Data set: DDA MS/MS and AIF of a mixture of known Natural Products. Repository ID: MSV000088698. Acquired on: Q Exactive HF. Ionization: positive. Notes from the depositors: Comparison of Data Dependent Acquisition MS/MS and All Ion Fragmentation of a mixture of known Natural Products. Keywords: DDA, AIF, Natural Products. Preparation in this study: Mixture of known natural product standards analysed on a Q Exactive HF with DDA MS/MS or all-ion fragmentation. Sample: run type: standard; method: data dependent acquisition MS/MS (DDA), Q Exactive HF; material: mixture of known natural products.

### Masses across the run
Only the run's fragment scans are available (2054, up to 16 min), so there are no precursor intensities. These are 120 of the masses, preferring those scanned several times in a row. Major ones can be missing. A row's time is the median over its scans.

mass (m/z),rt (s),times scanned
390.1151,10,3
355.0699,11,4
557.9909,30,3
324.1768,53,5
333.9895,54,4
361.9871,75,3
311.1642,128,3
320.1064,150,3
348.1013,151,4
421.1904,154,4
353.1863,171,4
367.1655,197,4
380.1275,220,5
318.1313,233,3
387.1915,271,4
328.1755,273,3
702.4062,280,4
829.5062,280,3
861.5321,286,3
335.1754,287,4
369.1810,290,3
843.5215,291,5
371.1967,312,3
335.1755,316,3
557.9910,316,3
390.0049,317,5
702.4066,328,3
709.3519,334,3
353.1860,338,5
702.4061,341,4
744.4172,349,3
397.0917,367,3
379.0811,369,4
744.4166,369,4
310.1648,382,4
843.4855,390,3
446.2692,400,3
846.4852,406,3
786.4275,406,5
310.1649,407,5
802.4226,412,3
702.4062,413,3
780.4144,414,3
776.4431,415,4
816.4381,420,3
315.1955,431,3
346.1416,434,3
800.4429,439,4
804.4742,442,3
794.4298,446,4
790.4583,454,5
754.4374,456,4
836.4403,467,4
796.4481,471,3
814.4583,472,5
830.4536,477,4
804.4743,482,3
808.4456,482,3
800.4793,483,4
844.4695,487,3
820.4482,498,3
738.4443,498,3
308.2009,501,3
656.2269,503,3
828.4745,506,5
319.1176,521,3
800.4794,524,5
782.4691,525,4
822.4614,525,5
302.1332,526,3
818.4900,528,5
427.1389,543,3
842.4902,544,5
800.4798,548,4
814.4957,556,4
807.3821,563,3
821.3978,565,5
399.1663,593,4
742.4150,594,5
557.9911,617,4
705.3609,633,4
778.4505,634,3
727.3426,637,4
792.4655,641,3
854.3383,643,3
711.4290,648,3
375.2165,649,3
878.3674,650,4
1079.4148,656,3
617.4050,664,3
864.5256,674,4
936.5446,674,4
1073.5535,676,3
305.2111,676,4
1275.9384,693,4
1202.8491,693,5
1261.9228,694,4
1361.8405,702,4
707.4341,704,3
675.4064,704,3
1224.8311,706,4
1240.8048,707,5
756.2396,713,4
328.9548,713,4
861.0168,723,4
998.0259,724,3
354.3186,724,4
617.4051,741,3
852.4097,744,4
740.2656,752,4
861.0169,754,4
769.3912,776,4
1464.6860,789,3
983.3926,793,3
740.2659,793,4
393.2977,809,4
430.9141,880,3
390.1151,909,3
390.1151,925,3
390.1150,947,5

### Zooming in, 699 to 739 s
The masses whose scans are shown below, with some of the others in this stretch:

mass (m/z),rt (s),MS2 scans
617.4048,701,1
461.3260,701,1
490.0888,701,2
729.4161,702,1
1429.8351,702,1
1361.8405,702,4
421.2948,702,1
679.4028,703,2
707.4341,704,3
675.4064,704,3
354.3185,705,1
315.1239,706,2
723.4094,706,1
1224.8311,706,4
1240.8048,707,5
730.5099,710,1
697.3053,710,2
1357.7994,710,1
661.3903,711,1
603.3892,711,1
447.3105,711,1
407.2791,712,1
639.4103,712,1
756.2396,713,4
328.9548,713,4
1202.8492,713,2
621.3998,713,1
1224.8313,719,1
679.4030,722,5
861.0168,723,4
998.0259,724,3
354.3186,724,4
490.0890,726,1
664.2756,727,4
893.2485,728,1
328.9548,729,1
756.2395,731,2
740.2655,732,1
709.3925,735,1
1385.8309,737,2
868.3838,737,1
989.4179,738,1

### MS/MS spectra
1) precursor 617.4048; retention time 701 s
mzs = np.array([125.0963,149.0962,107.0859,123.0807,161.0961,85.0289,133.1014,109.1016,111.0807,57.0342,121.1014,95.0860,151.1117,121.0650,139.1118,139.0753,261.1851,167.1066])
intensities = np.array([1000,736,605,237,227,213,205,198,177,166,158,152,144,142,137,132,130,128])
Tentative composition C36H57O8+. Confidence 0.58.
Fragment ions: m/z 57.0342 C3H5O+; m/z 85.0289 C4H5O2+; m/z 95.0860 C7H11+; m/z 107.0859 C8H11+; m/z 109.1016 C8H13+; m/z 111.0807 C7H11O+; m/z 121.0650 C8H9O+; m/z 121.1014 C9H13+; m/z 123.0807 C8H11O+; m/z 125.0963 C8H13O+; m/z 133.1014 C10H13+; m/z 139.0753 C8H11O2+; m/z 139.1118 C9H15O+; m/z 149.0962 C10H13O+; m/z 151.1117 C10H15O+; m/z 161.0961 C11H13O+; m/z 167.1066 C10H15O2+; m/z 261.1851 C17H25O2+

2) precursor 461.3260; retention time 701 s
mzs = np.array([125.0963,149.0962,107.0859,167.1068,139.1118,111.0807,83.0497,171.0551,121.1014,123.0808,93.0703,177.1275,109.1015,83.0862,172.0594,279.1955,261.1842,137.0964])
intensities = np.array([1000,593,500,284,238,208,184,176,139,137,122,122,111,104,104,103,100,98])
Tentative composition C28H45O5+. Confidence 0.78.
Fragment ions: m/z 83.0497 C5H7O+; m/z 83.0862 C6H11+; m/z 93.0703 C7H9+; m/z 107.0859 C8H11+; m/z 109.1015 C8H13+; m/z 111.0807 C7H11O+; m/z 121.1014 C9H13+; m/z 123.0808 C8H11O+; m/z 125.0963 C8H13O+; m/z 137.0964 C9H13O+; m/z 139.1118 C9H15O+; m/z 149.0962 C10H13O+; m/z 167.1068 C10H15O2+; m/z 177.1275 C12H17O+; m/z 261.1842 C17H25O2+; m/z 279.1955 C17H27O3+

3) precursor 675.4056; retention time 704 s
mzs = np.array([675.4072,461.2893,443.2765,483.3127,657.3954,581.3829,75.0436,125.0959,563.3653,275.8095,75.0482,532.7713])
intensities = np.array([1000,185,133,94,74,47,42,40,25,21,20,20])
C36H60NaO10+; most likely C36H60O10 as [M+Na]+. No structure assigned. Confidence 0.91.
Structure candidates for C36H60O10 [M+Na]+, most likely first: CCC1(C2OC(C3OC(C)(O)C(C)CC3C)CC2C)C=CC(C2(C)CCC3(CC(O)C(C)C(C(C)C(OC)C(C)C(=O)O)O3)O2)O1 (in silico) 15%; CCC12CCC(O1)C1(C)CCC3(CC(O)C(C)C(O3)C(C)C(OC)C(C)C(=O)OCC3(O)OC(C(C)CC3C)C3CC(C)C2O3)O1 8%; other 77%
Fragment ions: m/z 75.0436 C3H7O2+; m/z 125.0959 C8H13O+; m/z 443.2765 C25H40NaO5+; m/z 461.2893 C27H41O6+; m/z 675.4072 precursor

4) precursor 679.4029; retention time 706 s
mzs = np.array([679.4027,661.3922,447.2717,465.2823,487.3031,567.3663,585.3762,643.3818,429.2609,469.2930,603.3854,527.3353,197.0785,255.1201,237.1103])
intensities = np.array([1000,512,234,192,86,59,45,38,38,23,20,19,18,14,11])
Tentatively Monensin B, COC(C(C)C(=O)O)C(C)C1OC2(CCC(C)(C3CCC(C)(C4OC(C5OC(O)(CO)C(C)CC5C)CC4C)O3)O2)CC(O)C1C or a related isomer (C35H60O11, [M+Na]+). Confidence 0.52. Class: Fatty Acyls.
Structure candidates for C35H60O11 [M+Na]+, most likely first: Monensin B, COC(C(C)C(=O)O)C(C)C1OC2(CCC(C)(C3CCC(C)(C4OC(C5OC(O)(CO)C(C)CC5C)CC4C)O3)O2)CC(O)C1C 42%; other 58%
Fragment ions: m/z 429.2609 C24H38NaO5+; m/z 447.2717 C24H40NaO6+; m/z 465.2823 C24H42NaO7+; m/z 469.2930 C27H42NaO5+; m/z 487.3031 C27H44NaO6+; m/z 585.3762 C33H54NaO7+; m/z 661.3922 C35H58NaO10+; m/z 679.4027 precursor

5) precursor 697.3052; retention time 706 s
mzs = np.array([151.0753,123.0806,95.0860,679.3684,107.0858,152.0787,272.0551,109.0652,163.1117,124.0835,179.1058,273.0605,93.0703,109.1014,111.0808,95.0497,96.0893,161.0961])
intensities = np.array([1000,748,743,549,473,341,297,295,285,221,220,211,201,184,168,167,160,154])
By mass alone: 163.1117 C11H15O+, 123.0806 C8H11O+, 111.0808 C7H11O+, 109.1014 C8H13+, 109.0652 C7H9O+, 107.0858 C8H11+, 95.0860 C7H11+, 95.0497 C6H7O+, 93.0703 C7H9+.

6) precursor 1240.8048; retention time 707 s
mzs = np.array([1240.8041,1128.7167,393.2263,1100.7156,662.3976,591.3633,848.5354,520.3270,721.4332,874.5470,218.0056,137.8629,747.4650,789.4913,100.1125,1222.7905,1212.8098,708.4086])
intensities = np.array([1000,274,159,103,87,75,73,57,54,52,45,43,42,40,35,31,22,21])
C62H111KN11O12+; most likely C62H111N11O12 as [M+K]+. No structure assigned. Confidence 0.97. Class: Peptidomimetics.
Fragment ions: m/z 100.1125 C6H14N+; m/z 1100.7156 C60H99KN7O9+; m/z 1128.7167 C55H99KN11O11+; m/z 1212.8098 C61H111KN11O11+; m/z 1240.8041 precursor

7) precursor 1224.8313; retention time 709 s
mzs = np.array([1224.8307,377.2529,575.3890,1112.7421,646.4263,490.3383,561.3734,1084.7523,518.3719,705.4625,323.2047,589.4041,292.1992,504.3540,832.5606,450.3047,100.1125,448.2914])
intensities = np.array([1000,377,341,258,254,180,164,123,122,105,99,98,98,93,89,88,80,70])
Comes out with scan 6, and together they fit one molecule, C62H111N11O12, as [M+K]+ there and [M+Na]+ here. The ion is then C62H111N11NaO12+.
Fragment ions: m/z 100.1125 C6H14N+; m/z 1112.7421 C55H99N11NaO11+; m/z 1224.8307 precursor

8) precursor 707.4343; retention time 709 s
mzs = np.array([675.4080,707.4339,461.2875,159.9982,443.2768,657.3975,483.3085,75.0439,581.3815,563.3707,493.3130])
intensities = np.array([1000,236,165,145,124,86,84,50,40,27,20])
C37H64NaO11+; most likely C37H64O11 as [M+Na]+. No structure assigned. Confidence 0.98.
Fragment ions: m/z 75.0439 C3H7O2+; m/z 443.2768 C25H40NaO5+; m/z 461.2875 C25H42NaO6+; m/z 483.3085 C28H44NaO5+; m/z 675.4080 C36H60NaO10+; m/z 707.4339 precursor

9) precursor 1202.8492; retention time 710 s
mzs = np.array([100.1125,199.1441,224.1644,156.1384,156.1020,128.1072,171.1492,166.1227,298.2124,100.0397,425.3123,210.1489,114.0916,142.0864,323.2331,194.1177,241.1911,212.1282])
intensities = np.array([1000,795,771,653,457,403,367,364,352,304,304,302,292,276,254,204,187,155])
C62H112N11O12+; most likely C62H111N11O12 as [M+H]+. No structure assigned. Confidence 1.00. Class: Peptidomimetics.
Fragment ions: m/z 100.0397 C4H6NO2+; m/z 100.1125 C6H14N+; m/z 114.0916 C6H12NO+; m/z 128.1072 C7H14NO+; m/z 142.0864 C7H12NO2+; m/z 156.1020 C8H14NO2+; m/z 156.1384 C9H18NO+; m/z 166.1227 C10H16NO+; m/z 171.1492 C9H19N2O+; m/z 194.1177 C11H16NO2+; m/z 199.1441 C10H19N2O2+; m/z 210.1489 C12H20NO2+; m/z 212.1282 C11H18NO3+; m/z 224.1644 C13H22NO2+; m/z 241.1911 C13H25N2O2+; m/z 298.2124 C15H28N3O3+; m/z 323.2331 C18H31N2O3+

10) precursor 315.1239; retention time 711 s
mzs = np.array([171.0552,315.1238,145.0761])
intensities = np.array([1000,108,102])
C19H15N4O+; most likely C19H14N4O as [M+H]+. No structure assigned. Confidence 0.89.
Structure candidates for C19H14N4O [M+H]+, most likely first: 1,3-di(quinolin-6-yl)urea, O=C(Nc1ccc2ncccc2c1)Nc1ccc2ncccc2c1 27%; 1,3-di(quinolin-8-yl)urea, O=C(Nc1cccc2cccnc12)Nc1cccc2cccnc12 7%; 1,3-di(isoquinolin-5-yl)urea, O=C(Nc1cccc2cnccc12)Nc1cccc2cnccc12 4%; 1,3-di(quinolin-5-yl)urea, O=C(Nc1cccc2ncccc12)Nc1cccc2ncccc12 3%; other 59%
Fragment ions: m/z 145.0761 C9H9N2+; m/z 171.0552 C10H7N2O+; m/z 315.1238 precursor

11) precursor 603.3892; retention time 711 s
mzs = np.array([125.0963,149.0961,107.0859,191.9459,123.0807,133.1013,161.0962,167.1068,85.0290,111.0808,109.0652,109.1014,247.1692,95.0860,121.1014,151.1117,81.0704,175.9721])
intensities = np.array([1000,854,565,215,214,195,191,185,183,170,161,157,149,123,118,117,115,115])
Tentative composition C35H55O8+. Confidence 0.78.
Fragment ions: m/z 81.0704 C6H9+; m/z 85.0290 C4H5O2+; m/z 95.0860 C7H11+; m/z 107.0859 C8H11+; m/z 109.0652 C7H9O+; m/z 109.1014 C8H13+; m/z 111.0808 C7H11O+; m/z 121.1014 C9H13+; m/z 123.0807 C8H11O+; m/z 125.0963 C8H13O+; m/z 133.1013 C10H13+; m/z 149.0961 C10H13O+; m/z 151.1117 C10H15O+; m/z 161.0962 C11H13O+; m/z 167.1068 C10H15O2+; m/z 247.1692 C16H23O2+

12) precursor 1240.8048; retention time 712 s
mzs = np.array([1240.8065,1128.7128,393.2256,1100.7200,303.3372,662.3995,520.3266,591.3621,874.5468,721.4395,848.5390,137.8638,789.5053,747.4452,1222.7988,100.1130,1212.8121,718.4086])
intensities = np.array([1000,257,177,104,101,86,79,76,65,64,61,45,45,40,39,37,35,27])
C62H111KN11O12+; most likely C62H111N11O12 as [M+K]+. No structure assigned. Confidence 0.98. Class: Peptidomimetics.
Fragment ions: m/z 100.1130 C6H14N+; m/z 1100.7200 C54H99KN11O10+; m/z 1212.8121 C61H111KN11O11+; m/z 1222.7988 C62H109KN11O11+; m/z 1240.8065 precursor

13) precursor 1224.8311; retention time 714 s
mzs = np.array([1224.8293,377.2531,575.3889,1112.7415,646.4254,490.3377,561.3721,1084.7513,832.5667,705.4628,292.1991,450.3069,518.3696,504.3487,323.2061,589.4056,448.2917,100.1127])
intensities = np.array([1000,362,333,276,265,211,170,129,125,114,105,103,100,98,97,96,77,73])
Elutes with scan 6, and the two masses fit one molecule, C62H111N11O12, as [M+K]+ there and [M+Na]+ here. That would make the ion C62H111N11NaO12+.
Fragment ions: m/z 100.1127 C6H14N+; m/z 1112.7415 C55H99N11NaO11+; m/z 1224.8293 precursor

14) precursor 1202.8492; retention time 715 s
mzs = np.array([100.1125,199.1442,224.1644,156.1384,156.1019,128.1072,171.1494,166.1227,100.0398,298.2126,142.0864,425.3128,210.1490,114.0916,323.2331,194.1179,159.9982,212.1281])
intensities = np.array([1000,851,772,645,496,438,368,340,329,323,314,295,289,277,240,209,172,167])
C62H112N11O12+; most likely C62H111N11O12 as [M+H]+. No structure assigned. Confidence 1.00. Class: Peptidomimetics.
Fragment ions: m/z 100.0398 C4H6NO2+; m/z 100.1125 C6H14N+; m/z 114.0916 C6H12NO+; m/z 128.1072 C7H14NO+; m/z 142.0864 C7H12NO2+; m/z 156.1019 C8H14NO2+; m/z 156.1384 C9H18NO+; m/z 159.9982 C3H2N3O5+; m/z 166.1227 C10H16NO+; m/z 171.1494 C9H19N2O+; m/z 194.1179 C11H16NO2+; m/z 199.1442 C10H19N2O2+; m/z 210.1490 C12H20NO2+; m/z 212.1281 C11H18NO3+; m/z 224.1644 C13H22NO2+; m/z 298.2126 C15H28N3O3+; m/z 323.2331 C18H31N2O3+; m/z 425.3128 C22H41N4O4+

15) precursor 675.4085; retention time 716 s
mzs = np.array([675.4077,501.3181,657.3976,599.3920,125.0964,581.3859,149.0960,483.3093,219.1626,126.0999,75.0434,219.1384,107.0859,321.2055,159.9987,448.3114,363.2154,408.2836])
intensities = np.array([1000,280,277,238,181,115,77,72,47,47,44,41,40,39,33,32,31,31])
Tentative composition C36H60NaO10+. Confidence 0.51.
Fragment ions: m/z 75.0434 C3H7O2+; m/z 107.0859 C8H11+; m/z 125.0964 C8H13O+; m/z 149.0960 C10H13O+; m/z 219.1384 C14H19O2+; m/z 321.2055 C19H29O4+; m/z 363.2154 C19H32NaO5+; m/z 483.3093 C28H44NaO5+; m/z 501.3181 C28H46NaO6+; m/z 581.3859 C36H53O6+; m/z 599.3920 C34H56NaO7+; m/z 657.3976 C36H58NaO9+; m/z 675.4077 precursor

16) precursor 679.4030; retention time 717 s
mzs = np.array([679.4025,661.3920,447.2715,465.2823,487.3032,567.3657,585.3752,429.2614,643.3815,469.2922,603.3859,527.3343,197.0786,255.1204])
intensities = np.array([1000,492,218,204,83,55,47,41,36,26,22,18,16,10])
Tentatively Monensin B, COC(C(C)C(=O)O)C(C)C1OC2(CCC(C)(C3CCC(C)(C4OC(C5OC(O)(CO)C(C)CC5C)CC4C)O3)O2)CC(O)C1C or a related isomer (C35H60O11, [M+Na]+). Confidence 0.52. Class: Fatty Acyls.
Structure candidates for C35H60O11 [M+Na]+, most likely first: Monensin B, COC(C(C)C(=O)O)C(C)C1OC2(CCC(C)(C3CCC(C)(C4OC(C5OC(O)(CO)C(C)CC5C)CC4C)O3)O2)CC(O)C1C 42%; other 58%
Fragment ions: m/z 429.2614 C24H38NaO5+; m/z 447.2715 C24H40NaO6+; m/z 465.2823 C24H42NaO7+; m/z 469.2922 C27H42NaO5+; m/z 487.3032 C27H44NaO6+; m/z 585.3752 C33H54NaO7+; m/z 603.3859 C33H56NaO8+; m/z 661.3920 C35H58NaO10+; m/z 679.4025 precursor

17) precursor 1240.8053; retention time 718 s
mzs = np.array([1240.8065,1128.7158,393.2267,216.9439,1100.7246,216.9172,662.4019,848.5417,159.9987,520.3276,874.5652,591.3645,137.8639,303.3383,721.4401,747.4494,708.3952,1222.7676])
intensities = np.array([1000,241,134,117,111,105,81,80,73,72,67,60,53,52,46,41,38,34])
C62H111KN11O12+; most likely C62H111N11O12 as [M+K]+. No structure assigned. Confidence 0.94. Class: Peptidomimetics.
Fragment ions: m/z 159.9987 C3H2N3O5+; m/z 1128.7158 C55H99KN11O11+; m/z 1240.8065 precursor

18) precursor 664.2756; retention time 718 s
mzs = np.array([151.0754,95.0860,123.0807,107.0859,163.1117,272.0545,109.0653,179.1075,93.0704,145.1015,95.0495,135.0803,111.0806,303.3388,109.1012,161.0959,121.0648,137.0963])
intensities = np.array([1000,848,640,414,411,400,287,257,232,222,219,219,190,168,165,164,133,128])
Composition C36H42NO11+; not identified further. Confidence 0.93.
Fragment ions: m/z 93.0704 C7H9+; m/z 95.0495 C6H7O+; m/z 95.0860 C7H11+; m/z 107.0859 C8H11+; m/z 109.0653 C7H9O+; m/z 109.1012 C8H13+; m/z 111.0806 C7H11O+; m/z 121.0648 C8H9O+; m/z 123.0807 C8H11O+; m/z 135.0803 C9H11O+; m/z 137.0963 C9H13O+; m/z 145.1015 C11H13+; m/z 151.0754 C9H11O2+; m/z 161.0959 C11H13O+; m/z 163.1117 C11H15O+; m/z 179.1075 C11H15O2+

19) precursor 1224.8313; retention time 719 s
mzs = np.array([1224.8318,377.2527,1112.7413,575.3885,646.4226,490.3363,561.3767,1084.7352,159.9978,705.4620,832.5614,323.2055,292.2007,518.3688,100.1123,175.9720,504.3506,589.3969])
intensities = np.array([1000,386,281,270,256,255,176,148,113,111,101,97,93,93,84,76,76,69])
C62H111N11NaO12+; most likely C62H111N11O12 as [M+Na]+. No structure assigned. Confidence 0.97.
Fragment ions: m/z 100.1123 C6H14N+; m/z 1084.7352 C55H99N9NaO11+; m/z 1112.7413 C55H99N11NaO11+; m/z 1224.8318 precursor

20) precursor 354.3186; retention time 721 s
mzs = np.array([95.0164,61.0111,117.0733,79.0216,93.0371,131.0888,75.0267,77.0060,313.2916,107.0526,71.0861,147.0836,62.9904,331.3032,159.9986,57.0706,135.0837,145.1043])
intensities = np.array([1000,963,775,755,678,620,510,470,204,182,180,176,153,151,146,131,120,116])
No annotation.

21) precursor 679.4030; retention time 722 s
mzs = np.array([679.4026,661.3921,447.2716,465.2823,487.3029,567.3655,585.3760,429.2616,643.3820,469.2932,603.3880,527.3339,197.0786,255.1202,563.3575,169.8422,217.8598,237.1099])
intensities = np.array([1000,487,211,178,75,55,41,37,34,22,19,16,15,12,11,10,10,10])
Tentatively Monensin B, COC(C(C)C(=O)O)C(C)C1OC2(CCC(C)(C3CCC(C)(C4OC(C5OC(O)(CO)C(C)CC5C)CC4C)O3)O2)CC(O)C1C or a related isomer (C35H60O11, [M+Na]+). Confidence 0.52. Class: Fatty Acyls.
Structure candidates for C35H60O11 [M+Na]+, most likely first: Monensin B, COC(C(C)C(=O)O)C(C)C1OC2(CCC(C)(C3CCC(C)(C4OC(C5OC(O)(CO)C(C)CC5C)CC4C)O3)O2)CC(O)C1C 42%; other 58%
Fragment ions: m/z 429.2616 C24H38NaO5+; m/z 447.2716 C24H40NaO6+; m/z 465.2823 C24H42NaO7+; m/z 469.2932 C27H42NaO5+; m/z 487.3029 C27H44NaO6+; m/z 585.3760 C33H54NaO7+; m/z 661.3921 C35H58NaO10+; m/z 679.4026 precursor

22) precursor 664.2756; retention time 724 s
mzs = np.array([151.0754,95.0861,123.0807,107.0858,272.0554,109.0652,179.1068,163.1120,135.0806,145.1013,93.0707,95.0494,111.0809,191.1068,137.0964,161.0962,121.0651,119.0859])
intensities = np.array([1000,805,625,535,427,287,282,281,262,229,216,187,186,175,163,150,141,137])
Composition C36H42NO11+; not identified further. Confidence 0.93.
Fragment ions: m/z 93.0707 C7H9+; m/z 95.0494 C6H7O+; m/z 95.0861 C7H11+; m/z 107.0858 C8H11+; m/z 109.0652 C7H9O+; m/z 111.0809 C7H11O+; m/z 119.0859 C9H11+; m/z 121.0651 C8H9O+; m/z 123.0807 C8H11O+; m/z 135.0806 C9H11O+; m/z 137.0964 C9H13O+; m/z 145.1013 C11H13+; m/z 151.0754 C9H11O2+; m/z 161.0962 C11H13O+; m/z 163.1120 C11H15O+; m/z 179.1068 C11H15O2+; m/z 191.1068 C12H15O2+; m/z 272.0554 C14H10NO5+

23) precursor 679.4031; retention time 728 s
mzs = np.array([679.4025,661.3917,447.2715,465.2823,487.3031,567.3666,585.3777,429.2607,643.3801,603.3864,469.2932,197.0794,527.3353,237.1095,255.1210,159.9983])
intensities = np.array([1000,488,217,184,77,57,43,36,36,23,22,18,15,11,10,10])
Tentatively Monensin B, COC(C(C)C(=O)O)C(C)C1OC2(CCC(C)(C3CCC(C)(C4OC(C5OC(O)(CO)C(C)CC5C)CC4C)O3)O2)CC(O)C1C or a related isomer (C35H60O11, [M+Na]+). Confidence 0.52. Class: Fatty Acyls.
Structure candidates for C35H60O11 [M+Na]+, most likely first: Monensin B, COC(C(C)C(=O)O)C(C)C1OC2(CCC(C)(C3CCC(C)(C4OC(C5OC(O)(CO)C(C)CC5C)CC4C)O3)O2)CC(O)C1C 42%; other 58%
Fragment ions: m/z 429.2607 C24H38NaO5+; m/z 447.2715 C24H40NaO6+; m/z 465.2823 C24H42NaO7+; m/z 469.2932 C27H42NaO5+; m/z 487.3031 C27H44NaO6+; m/z 603.3864 C33H56NaO8+; m/z 661.3917 C35H58NaO10+; m/z 679.4025 precursor

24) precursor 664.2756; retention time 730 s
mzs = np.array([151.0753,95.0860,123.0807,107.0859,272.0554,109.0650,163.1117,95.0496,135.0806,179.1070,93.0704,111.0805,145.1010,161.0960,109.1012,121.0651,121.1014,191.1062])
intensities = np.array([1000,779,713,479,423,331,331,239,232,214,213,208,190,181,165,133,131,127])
Composition C36H42NO11+; not identified further. Confidence 0.93.
Fragment ions: m/z 93.0704 C7H9+; m/z 95.0496 C6H7O+; m/z 95.0860 C7H11+; m/z 107.0859 C8H11+; m/z 109.0650 C7H9O+; m/z 109.1012 C8H13+; m/z 111.0805 C7H11O+; m/z 121.0651 C8H9O+; m/z 121.1014 C9H13+; m/z 123.0807 C8H11O+; m/z 135.0806 C9H11O+; m/z 145.1010 C11H13+; m/z 151.0753 C9H11O2+; m/z 161.0960 C11H13O+; m/z 163.1117 C11H15O+; m/z 179.1070 C11H15O2+; m/z 191.1062 C12H15O2+; m/z 272.0554 C14H10NO5+

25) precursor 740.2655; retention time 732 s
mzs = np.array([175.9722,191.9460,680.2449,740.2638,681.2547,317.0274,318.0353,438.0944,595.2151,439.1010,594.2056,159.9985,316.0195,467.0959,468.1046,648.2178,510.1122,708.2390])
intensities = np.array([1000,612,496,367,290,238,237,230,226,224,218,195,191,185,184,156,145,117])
Neutral losses: CH4O to 708.2390, C2H4O2 to 680.2449.

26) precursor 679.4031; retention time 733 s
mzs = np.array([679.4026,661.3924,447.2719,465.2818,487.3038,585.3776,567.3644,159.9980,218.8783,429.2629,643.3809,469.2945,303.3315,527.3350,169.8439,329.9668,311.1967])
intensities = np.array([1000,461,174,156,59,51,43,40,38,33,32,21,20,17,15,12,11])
Tentatively Monensin B, COC(C(C)C(=O)O)C(C)C1OC2(CCC(C)(C3CCC(C)(C4OC(C5OC(O)(CO)C(C)CC5C)CC4C)O3)O2)CC(O)C1C or a related isomer (C35H60O11, [M+Na]+). Confidence 0.52. Class: Fatty Acyls.
Structure candidates for C35H60O11 [M+Na]+, most likely first: Monensin B, COC(C(C)C(=O)O)C(C)C1OC2(CCC(C)(C3CCC(C)(C4OC(C5OC(O)(CO)C(C)CC5C)CC4C)O3)O2)CC(O)C1C 42%; other 58%
Fragment ions: m/z 429.2629 C24H38NaO5+; m/z 447.2719 C24H40NaO6+; m/z 465.2818 C24H42NaO7+; m/z 487.3038 C27H44NaO6+; m/z 661.3924 C35H58NaO10+; m/z 679.4026 precursor

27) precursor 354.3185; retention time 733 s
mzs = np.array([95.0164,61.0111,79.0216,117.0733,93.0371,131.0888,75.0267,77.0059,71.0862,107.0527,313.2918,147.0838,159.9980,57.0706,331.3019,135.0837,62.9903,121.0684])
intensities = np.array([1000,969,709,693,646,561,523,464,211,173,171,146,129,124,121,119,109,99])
Unassigned.

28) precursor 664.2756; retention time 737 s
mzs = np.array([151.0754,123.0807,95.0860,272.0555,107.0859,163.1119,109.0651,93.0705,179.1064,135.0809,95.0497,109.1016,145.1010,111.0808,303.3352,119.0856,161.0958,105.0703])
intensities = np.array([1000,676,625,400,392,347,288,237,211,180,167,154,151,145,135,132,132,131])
Composition C36H42NO11+; not identified further. Confidence 0.93.
Fragment ions: m/z 93.0705 C7H9+; m/z 95.0497 C6H7O+; m/z 95.0860 C7H11+; m/z 105.0703 C8H9+; m/z 107.0859 C8H11+; m/z 109.0651 C7H9O+; m/z 109.1016 C8H13+; m/z 111.0808 C7H11O+; m/z 119.0856 C9H11+; m/z 123.0807 C8H11O+; m/z 135.0809 C9H11O+; m/z 145.1010 C11H13+; m/z 151.0754 C9H11O2+; m/z 161.0958 C11H13O+; m/z 163.1119 C11H15O+; m/z 179.1064 C11H15O2+; m/z 272.0555 C14H10NO5+

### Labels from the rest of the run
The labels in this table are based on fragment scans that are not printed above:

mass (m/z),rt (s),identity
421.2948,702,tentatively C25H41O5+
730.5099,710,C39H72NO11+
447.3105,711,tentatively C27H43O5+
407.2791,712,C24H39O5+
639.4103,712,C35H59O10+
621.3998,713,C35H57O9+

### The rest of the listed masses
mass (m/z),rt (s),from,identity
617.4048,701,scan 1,tentatively C36H57O8+
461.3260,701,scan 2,tentatively C28H45O5+
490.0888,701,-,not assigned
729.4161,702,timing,probably [M+2Na-H]+ of the molecule that gives 707.4341 (C37H64O11)
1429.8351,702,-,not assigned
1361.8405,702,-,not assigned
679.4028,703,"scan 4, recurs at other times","tentatively Monensin B or an isomer, C35H60O11 [M+Na]+ (perhaps background, or a peak's tail)"
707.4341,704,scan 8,probably C37H64O11 [M+Na]+
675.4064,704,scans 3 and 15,probably C36H60O10 [M+Na]+
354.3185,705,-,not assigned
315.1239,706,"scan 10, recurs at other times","probably C19H14N4O [M+H]+ (perhaps background, or a peak's tail)"
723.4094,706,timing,probably [M+K]+ of the molecule that gives 707.4341 (C37H64O11)
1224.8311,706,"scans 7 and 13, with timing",probably [M+Na]+ of the molecule that gives 1240.8048 (C62H111N11O12)
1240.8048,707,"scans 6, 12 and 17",probably C62H111N11O12 [M+K]+
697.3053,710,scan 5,not assigned
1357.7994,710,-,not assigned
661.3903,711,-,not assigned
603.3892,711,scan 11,tentatively C35H55O8+
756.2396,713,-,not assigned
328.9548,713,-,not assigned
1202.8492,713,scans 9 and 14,probably C62H111N11O12 [M+H]+
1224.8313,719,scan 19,probably C62H111N11O12 [M+Na]+
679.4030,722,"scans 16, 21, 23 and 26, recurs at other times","tentatively Monensin B or an isomer, C35H60O11 [M+Na]+ (perhaps background, or a peak's tail)"
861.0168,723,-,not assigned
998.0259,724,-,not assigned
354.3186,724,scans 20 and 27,not assigned
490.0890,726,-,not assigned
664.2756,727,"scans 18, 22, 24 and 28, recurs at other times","C36H42NO11+ (perhaps background, or a peak's tail)"
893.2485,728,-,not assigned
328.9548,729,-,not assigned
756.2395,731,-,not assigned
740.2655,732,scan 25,not assigned
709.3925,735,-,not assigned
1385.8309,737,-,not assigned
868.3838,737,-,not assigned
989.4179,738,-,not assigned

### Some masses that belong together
- At 704 s, 3 masses probably come from one molecule, C37H64O11: 707.4341 [M+Na]+, 723.4094 [M+K]+ and 729.4161 [M+2Na-H]+.
- At 707 s, 2 masses probably come from one molecule, C62H111N11O12: 1240.8048 [M+K]+ and 1224.8311 [M+Na]+.